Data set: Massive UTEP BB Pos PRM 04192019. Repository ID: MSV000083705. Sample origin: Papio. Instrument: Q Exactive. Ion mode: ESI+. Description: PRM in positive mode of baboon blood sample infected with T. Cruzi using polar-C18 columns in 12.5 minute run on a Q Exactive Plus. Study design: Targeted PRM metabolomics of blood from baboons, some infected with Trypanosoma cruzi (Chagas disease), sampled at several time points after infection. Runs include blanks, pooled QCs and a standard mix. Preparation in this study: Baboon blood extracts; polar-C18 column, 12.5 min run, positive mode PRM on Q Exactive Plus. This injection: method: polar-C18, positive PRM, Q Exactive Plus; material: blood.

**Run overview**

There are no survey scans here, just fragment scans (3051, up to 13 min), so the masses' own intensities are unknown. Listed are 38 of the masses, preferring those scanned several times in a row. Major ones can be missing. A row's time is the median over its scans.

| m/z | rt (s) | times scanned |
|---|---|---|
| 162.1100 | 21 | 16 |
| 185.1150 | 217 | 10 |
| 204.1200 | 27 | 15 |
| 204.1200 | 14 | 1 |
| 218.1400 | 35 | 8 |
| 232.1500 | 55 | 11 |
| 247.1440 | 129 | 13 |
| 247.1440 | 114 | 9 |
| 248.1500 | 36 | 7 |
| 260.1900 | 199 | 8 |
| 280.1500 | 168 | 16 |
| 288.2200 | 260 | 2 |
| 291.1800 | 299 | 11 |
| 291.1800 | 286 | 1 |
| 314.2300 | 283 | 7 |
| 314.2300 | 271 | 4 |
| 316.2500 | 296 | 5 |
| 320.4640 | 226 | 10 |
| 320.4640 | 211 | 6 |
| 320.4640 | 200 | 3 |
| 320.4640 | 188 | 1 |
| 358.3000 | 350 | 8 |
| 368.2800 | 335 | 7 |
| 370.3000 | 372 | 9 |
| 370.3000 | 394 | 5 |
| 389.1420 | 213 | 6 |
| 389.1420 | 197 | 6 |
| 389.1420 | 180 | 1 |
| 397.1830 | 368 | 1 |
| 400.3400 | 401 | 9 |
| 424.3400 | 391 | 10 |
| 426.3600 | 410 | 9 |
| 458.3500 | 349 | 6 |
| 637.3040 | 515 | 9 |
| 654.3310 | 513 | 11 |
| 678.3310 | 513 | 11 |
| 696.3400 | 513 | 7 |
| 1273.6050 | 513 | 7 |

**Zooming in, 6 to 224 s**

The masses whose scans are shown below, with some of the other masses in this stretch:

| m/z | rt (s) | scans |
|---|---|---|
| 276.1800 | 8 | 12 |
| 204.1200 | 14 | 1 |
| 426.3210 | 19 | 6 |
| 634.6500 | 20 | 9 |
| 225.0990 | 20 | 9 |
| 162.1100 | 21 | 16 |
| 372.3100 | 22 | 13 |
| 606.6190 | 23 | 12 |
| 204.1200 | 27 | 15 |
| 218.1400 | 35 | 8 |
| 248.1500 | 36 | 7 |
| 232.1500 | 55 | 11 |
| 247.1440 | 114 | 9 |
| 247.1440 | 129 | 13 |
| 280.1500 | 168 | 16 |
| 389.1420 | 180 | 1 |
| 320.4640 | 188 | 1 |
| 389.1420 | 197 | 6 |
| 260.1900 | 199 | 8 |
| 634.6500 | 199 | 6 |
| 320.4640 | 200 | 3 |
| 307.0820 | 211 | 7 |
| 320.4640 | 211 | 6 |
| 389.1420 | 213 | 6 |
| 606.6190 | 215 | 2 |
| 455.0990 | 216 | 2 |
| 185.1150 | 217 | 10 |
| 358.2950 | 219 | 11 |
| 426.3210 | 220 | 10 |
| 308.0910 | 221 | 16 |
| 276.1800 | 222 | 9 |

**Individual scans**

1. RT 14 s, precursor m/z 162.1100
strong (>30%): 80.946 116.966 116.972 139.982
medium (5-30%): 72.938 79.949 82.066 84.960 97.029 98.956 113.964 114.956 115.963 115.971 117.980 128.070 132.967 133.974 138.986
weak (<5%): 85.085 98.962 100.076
Likely inorganic or metal-containing ion.

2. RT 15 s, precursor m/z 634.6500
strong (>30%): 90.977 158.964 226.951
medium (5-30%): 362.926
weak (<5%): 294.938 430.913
Likely inorganic or metal-containing ion.

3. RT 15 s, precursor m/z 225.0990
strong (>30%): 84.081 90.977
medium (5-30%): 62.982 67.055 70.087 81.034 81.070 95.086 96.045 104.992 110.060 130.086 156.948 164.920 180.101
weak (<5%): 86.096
Likely inorganic or metal-containing ion. A better scan would help confirm this.

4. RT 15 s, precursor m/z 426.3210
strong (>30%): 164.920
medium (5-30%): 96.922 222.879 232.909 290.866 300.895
Ion formula probably C24H44NO5+. Some main peaks are unassigned, so the spectrum may be mixed.

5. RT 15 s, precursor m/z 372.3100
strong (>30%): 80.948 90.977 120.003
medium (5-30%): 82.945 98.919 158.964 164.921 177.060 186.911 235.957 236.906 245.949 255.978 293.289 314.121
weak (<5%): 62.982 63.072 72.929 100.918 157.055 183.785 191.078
Ion formula probably C21H42NO4+. A better scan would help confirm this. Some main peaks are unassigned, so the spectrum may be mixed.

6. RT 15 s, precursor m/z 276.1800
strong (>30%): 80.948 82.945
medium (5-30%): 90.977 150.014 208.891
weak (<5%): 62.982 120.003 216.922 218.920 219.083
Likely inorganic or metal-containing ion. A better scan would help confirm this.

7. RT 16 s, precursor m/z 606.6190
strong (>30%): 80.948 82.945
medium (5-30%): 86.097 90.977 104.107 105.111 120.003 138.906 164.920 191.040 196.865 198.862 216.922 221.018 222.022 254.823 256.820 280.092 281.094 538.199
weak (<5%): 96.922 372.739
Likely inorganic or metal-containing ion.

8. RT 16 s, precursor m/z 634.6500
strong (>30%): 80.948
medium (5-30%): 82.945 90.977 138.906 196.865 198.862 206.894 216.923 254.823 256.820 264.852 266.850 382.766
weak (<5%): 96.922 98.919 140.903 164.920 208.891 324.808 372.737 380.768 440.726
Likely inorganic or metal-containing ion.

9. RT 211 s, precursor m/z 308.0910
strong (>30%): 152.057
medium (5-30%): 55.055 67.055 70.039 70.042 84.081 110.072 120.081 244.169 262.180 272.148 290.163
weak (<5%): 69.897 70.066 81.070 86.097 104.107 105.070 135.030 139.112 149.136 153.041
Ion formula probably C17H11N5Na+. A better scan would help confirm this. Some main peaks are unassigned, so the spectrum may be mixed.

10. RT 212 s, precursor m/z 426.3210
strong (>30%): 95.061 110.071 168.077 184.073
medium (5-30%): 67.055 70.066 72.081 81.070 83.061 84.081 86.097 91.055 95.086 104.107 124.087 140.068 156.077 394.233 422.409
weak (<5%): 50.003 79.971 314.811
Low-mass fragments fit 104.107 C5H14NO+, 95.086 C7H11+, 95.061 C5H7N2+, 91.055 C7H7+, 86.097 C5H12N+, 84.081 C5H10N+, 83.061 C4H7N2+, 81.070 C6H9+, 72.081 C4H10N+, 70.066 C4H8N+, 67.055 C5H7+. Often a marker: 104.107 (choline), 84.081 (lysine or pipecolate immonium), 70.066 (proline immonium); isomers are possible.

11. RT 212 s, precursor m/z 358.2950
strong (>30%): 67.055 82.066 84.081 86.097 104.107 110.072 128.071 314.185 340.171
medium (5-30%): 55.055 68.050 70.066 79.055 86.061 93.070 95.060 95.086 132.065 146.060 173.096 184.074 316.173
Ion formula probably C20H40NO4+. A better scan would help confirm this.
Fragment ions: 55.055 C4H7+; 67.055 C5H7+; 68.050 C4H6N+; 70.066 C4H8N+; 79.055 C6H7+; 82.066 C5H8N+; 84.081 C5H10N+; 86.061 C4H8NO+; 86.097 C5H12N+; 93.070 C7H9+; 95.086 C7H11+; 104.107 C5H14NO+; 128.071 C6H10NO2+; 132.065 C5H10NO3+; 173.096 C12H13O+

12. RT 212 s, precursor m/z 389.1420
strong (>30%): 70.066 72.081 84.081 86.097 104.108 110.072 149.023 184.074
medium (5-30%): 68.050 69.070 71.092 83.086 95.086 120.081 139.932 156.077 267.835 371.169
Low-mass fragments fit 120.081 C8H10N+, 104.108 C5H14NO+, 95.086 C7H11+, 86.097 C5H12N+, 84.081 C5H10N+, 83.086 C6H11+, 72.081 C4H10N+, 70.066 C4H8N+, 69.070 C5H9+, 68.050 C4H6N+. Often a marker: 120.081 (phenylalanine immonium), 104.108 (choline), 84.081 (lysine or pipecolate immonium); isomers are possible.

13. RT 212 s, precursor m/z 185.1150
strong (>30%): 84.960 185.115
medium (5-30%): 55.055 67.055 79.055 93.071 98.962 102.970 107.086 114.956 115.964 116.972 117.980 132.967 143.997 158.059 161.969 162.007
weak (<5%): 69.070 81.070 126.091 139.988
Likely inorganic or metal-containing ion. A better scan would help confirm this.

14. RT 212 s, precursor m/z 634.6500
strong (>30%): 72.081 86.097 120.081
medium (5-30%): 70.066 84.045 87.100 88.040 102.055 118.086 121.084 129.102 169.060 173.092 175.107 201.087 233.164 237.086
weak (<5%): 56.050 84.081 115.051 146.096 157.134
Ranked ion formulas (unconfirmed): C42H84NO2+ 0.51. Assuming C42H84NO2+: fragments: 120.081 C8H10N+, 118.086 C5H12NO2+, 102.055 C4H8NO2+, 88.040 C3H6NO2+, 86.097 C5H12N+, 84.081 C5H10N+, 84.045 C4H6NO+, 72.081 C4H10N+, 70.066 C4H8N+.

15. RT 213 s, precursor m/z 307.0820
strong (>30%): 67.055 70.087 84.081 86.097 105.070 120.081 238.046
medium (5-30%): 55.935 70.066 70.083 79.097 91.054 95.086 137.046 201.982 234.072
Low-mass fragments fit 120.081 C8H10N+, 105.070 C8H9+, 95.086 C7H11+, 91.054 C7H7+, 86.097 C5H12N+, 84.081 C5H10N+, 70.066 C4H8N+, 67.055 C5H7+. Often a marker: 120.081 (phenylalanine immonium), 91.054 (benzyl or tropylium), 86.097 (leucine or isoleucine immonium); isomers are possible.

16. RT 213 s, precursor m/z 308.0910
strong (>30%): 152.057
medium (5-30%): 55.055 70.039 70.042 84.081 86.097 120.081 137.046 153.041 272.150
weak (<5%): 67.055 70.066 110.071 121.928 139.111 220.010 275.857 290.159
Ion formula probably C17H11N5Na+. A better scan would help confirm this. Some main peaks are unassigned, so the spectrum may be mixed.

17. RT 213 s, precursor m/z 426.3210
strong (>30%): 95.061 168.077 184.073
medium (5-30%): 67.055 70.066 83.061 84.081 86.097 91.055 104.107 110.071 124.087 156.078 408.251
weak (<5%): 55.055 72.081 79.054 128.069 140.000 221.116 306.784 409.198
Low-mass fragments fit 104.107 C5H14NO+, 95.061 C5H7N2+, 91.055 C7H7+, 86.097 C5H12N+, 84.081 C5H10N+, 83.061 C4H7N2+, 70.066 C4H8N+, 67.055 C5H7+. Often a marker: 104.107 (choline), 84.081 (lysine or pipecolate immonium), 70.066 (proline immonium); isomers are possible.

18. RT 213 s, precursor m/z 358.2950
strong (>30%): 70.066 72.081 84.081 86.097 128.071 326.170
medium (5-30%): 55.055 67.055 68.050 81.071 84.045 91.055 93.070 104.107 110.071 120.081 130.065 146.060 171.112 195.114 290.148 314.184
Ion formula probably C20H40NO4+. A better scan would help confirm this.
Fragment ions: 55.055 C4H7+; 67.055 C5H7+; 68.050 C4H6N+; 70.066 C4H8N+; 72.081 C4H10N+; 81.071 C6H9+; 84.045 C4H6NO+; 84.081 C5H10N+; 86.097 C5H12N+; 91.055 C7H7+; 93.070 C7H9+; 104.107 C5H14NO+; 120.081 C8H10N+; 128.071 C6H10NO2+; 130.065 C9H8N+

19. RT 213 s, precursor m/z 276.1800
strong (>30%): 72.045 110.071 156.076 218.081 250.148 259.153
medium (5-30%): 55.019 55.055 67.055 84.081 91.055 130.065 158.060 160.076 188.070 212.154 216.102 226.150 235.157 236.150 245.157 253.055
Likely formula C13H25NO5 ([M+H]+, ion C13H26NO5+). A better scan would help confirm this.
Fragment ions: 55.019 C3H3O+; 55.055 C4H7+; 67.055 C5H7+; 72.045 C3H6NO+; 84.081 C5H10N+ (C8H16O5 lost); 91.055 C7H7+; 130.065 C9H8N+; 160.076 C10H10NO+; 235.157 C11H23O5+ (C2H3N lost); 236.150 C10H22NO5+ (C3H4 lost); 259.153 C13H23O5+ (NH3 lost)

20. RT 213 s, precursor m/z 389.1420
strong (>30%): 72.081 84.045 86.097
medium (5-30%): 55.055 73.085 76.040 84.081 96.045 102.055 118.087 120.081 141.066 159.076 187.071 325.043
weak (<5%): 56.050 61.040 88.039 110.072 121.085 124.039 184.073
Low-mass fragments fit 118.087 C5H12NO2+, 102.055 C4H8NO2+, 86.097 C5H12N+, 84.081 C5H10N+, 84.045 C4H6NO+, 76.040 C2H6NO2+, 72.081 C4H10N+, 55.055 C4H7+. Often a marker: 84.045 (glutamate or glutamine fragment); isomers are possible.

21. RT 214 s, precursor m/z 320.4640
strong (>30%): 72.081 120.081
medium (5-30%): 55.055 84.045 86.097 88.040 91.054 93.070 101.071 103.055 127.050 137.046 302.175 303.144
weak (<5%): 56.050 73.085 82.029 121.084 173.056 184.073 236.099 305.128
Low-mass fragments fit 103.055 C8H7+, 101.071 C4H9N2O+, 93.070 C7H9+, 91.054 C7H7+, 88.040 C3H6NO2+, 86.097 C5H12N+, 84.045 C4H6NO+, 72.081 C4H10N+, 55.055 C4H7+.

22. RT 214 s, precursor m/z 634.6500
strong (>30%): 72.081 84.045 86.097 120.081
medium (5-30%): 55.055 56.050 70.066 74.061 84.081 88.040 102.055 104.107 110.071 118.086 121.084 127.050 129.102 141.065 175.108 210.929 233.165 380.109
Ranked ion formulas (unconfirmed): C42H84NO2+ 0.65. Assuming C42H84NO2+: peaks explained: 120.081 C8H10N+, 118.086 C5H12NO2+, 104.107 C5H14NO+, 102.055 C4H8NO2+, 88.040 C3H6NO2+, 86.097 C5H12N+, 84.081 C5H10N+, 84.045 C4H6NO+, 74.061 C3H8NO+, 72.081 C4H10N+, 70.066 C4H8N+, 56.050 C3H6N+, 55.055 C4H7+.

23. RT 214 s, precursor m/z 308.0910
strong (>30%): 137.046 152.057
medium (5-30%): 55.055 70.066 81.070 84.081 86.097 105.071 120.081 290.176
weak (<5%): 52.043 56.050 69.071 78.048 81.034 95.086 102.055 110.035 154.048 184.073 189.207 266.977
Low-mass fragments fit 120.081 C8H10N+, 105.071 C8H9+, 86.097 C5H12N+, 84.081 C5H10N+, 81.070 C6H9+, 70.066 C4H8N+, 55.055 C4H7+. Ranked ion formulas (unconfirmed): C10H18N3O6S+ 0.12.

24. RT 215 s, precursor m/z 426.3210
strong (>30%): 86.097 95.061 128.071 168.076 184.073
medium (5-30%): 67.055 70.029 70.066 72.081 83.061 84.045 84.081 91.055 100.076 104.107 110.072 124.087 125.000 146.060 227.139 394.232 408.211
Low-mass fragments fit 104.107 C5H14NO+, 95.061 C5H7N2+, 91.055 C7H7+, 86.097 C5H12N+, 84.081 C5H10N+, 84.045 C4H6NO+, 83.061 C4H7N2+, 72.081 C4H10N+, 70.066 C4H8N+, 70.029 C3H4NO+, 67.055 C5H7+. Often a marker: 104.107 (choline), 84.081 (lysine or pipecolate immonium), 70.066 (proline immonium); isomers are possible.

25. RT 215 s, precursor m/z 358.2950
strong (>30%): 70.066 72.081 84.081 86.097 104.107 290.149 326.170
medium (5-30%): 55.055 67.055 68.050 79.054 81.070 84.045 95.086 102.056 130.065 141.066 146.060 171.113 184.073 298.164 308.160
Ion formula probably C20H40NO4+. A better scan would help confirm this.
Fragment ions: 55.055 C4H7+; 67.055 C5H7+; 68.050 C4H6N+; 70.066 C4H8N+; 72.081 C4H10N+; 79.054 C6H7+; 81.070 C6H9+; 84.045 C4H6NO+; 84.081 C5H10N+; 86.097 C5H12N+; 95.086 C7H11+; 102.056 C4H8NO2+; 104.107 C5H14NO+; 130.065 C9H8N+

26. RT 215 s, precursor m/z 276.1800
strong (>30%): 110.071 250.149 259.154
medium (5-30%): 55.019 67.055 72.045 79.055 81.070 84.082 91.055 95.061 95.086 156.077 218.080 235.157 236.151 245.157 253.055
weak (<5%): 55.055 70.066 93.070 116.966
Likely formula C13H25NO5 ([M+H]+, ion C13H26NO5+). A better scan would help confirm this.
Fragment ions: 55.019 C3H3O+; 55.055 C4H7+; 67.055 C5H7+; 70.066 C4H8N+; 72.045 C3H6NO+; 79.055 C6H7+; 81.070 C6H9+ (C7H17NO5 lost); 84.082 C5H10N+ (C8H16O5 lost); 91.055 C7H7+; 93.070 C7H9+; 95.086 C7H11+ (C6H15NO5 lost); 236.151 C10H22NO5+ (C3H4 lost); 259.154 C13H23O5+ (NH3 lost)

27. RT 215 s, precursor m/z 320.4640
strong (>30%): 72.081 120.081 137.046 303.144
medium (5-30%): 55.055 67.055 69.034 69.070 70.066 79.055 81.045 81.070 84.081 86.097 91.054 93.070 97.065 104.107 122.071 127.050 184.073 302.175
Low-mass fragments fit 104.107 C5H14NO+, 93.070 C7H9+, 91.054 C7H7+, 86.097 C5H12N+, 84.081 C5H10N+, 81.070 C6H9+, 81.045 C4H5N2+, 79.055 C6H7+, 72.081 C4H10N+, 70.066 C4H8N+, 69.070 C5H9+, 67.055 C5H7+, 55.055 C4H7+. Often a marker: 104.107 (choline), 91.054 (benzyl or tropylium); isomers are possible.

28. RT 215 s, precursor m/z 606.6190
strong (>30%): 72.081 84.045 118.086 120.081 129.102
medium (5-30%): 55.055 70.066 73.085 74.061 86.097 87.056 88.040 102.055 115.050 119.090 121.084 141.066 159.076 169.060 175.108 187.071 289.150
Low-mass fragments fit 118.086 C5H12NO2+, 102.055 C4H8NO2+, 88.040 C3H6NO2+, 87.056 C3H7N2O+, 86.097 C5H12N+, 84.045 C4H6NO+, 74.061 C3H8NO+, 72.081 C4H10N+, 70.066 C4H8N+, 55.055 C4H7+. Often a marker: 86.097 (leucine or isoleucine immonium), 84.045 (glutamate or glutamine fragment); isomers are possible. Ranked ion formulas (unconfirmed): C40H80NO2+ 0.41.

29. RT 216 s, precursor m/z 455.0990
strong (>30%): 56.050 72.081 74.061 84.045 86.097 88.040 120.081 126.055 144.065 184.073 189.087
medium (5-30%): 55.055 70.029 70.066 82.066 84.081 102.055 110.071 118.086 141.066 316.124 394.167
Low-mass fragments fit 118.086 C5H12NO2+, 102.055 C4H8NO2+, 88.040 C3H6NO2+, 86.097 C5H12N+, 84.081 C5H10N+, 84.045 C4H6NO+, 82.066 C5H8N+, 74.061 C3H8NO+, 72.081 C4H10N+, 70.066 C4H8N+, 70.029 C3H4NO+, 56.050 C3H6N+, 55.055 C4H7+. Often a marker: 84.081 (lysine or pipecolate immonium), 84.045 (glutamate or glutamine fragment), 70.066 (proline immonium); isomers are possible.

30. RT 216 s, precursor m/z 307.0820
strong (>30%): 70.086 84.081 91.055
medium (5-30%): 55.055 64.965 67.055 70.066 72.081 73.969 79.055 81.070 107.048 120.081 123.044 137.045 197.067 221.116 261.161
Ion formula probably C16H11N4O3+. This spectrum alone may not be enough to confirm it.

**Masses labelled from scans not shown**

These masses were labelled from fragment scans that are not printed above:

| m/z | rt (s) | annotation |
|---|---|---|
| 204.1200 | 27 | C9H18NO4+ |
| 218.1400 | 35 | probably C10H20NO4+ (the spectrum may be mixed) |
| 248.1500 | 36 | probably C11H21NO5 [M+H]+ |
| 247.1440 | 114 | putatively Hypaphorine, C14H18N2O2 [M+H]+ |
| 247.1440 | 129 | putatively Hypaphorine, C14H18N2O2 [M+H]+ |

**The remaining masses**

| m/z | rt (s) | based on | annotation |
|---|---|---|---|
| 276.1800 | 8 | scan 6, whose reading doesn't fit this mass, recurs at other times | unassigned (perhaps background, or a peak's tail) |
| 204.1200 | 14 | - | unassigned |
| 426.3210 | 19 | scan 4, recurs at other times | tentatively C24H44NO5+ (the spectrum may be mixed) (perhaps background, or a peak's tail) |
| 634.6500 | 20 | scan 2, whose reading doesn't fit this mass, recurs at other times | unassigned (perhaps background, or a peak's tail) |
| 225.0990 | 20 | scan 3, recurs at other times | probably an inorganic or metal-containing ion (perhaps background, or a peak's tail) |
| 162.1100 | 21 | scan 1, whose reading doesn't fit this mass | unassigned |
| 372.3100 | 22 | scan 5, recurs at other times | tentatively C21H42NO4+ (the spectrum may be mixed) (perhaps background, or a peak's tail) |
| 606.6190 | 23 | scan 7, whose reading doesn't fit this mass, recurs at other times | unassigned (perhaps background, or a peak's tail) |
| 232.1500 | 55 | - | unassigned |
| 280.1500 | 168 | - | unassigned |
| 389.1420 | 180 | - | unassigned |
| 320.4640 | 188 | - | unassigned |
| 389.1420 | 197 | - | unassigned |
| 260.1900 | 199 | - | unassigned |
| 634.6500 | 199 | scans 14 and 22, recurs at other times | unassigned (perhaps background, or a peak's tail) |
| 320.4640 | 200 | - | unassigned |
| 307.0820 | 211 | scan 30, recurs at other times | tentatively C16H11N4O3+ (perhaps background, or a peak's tail) |
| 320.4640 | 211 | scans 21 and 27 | unassigned |
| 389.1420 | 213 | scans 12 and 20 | unassigned |
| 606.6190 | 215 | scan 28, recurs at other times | unassigned (perhaps background, or a peak's tail) |
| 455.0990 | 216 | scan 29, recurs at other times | unassigned (perhaps background, or a peak's tail) |
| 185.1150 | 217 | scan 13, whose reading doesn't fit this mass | unassigned |
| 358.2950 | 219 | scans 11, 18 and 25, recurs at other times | tentatively C20H40NO4+ (perhaps background, or a peak's tail) |
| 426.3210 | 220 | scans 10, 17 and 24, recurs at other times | unassigned (perhaps background, or a peak's tail) |
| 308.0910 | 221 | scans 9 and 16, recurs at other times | tentatively C17H11N5Na+ (the spectrum may be mixed) (perhaps background, or a peak's tail) |
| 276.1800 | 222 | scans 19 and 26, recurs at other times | probably C13H25NO5 [M+H]+ (perhaps background, or a peak's tail) |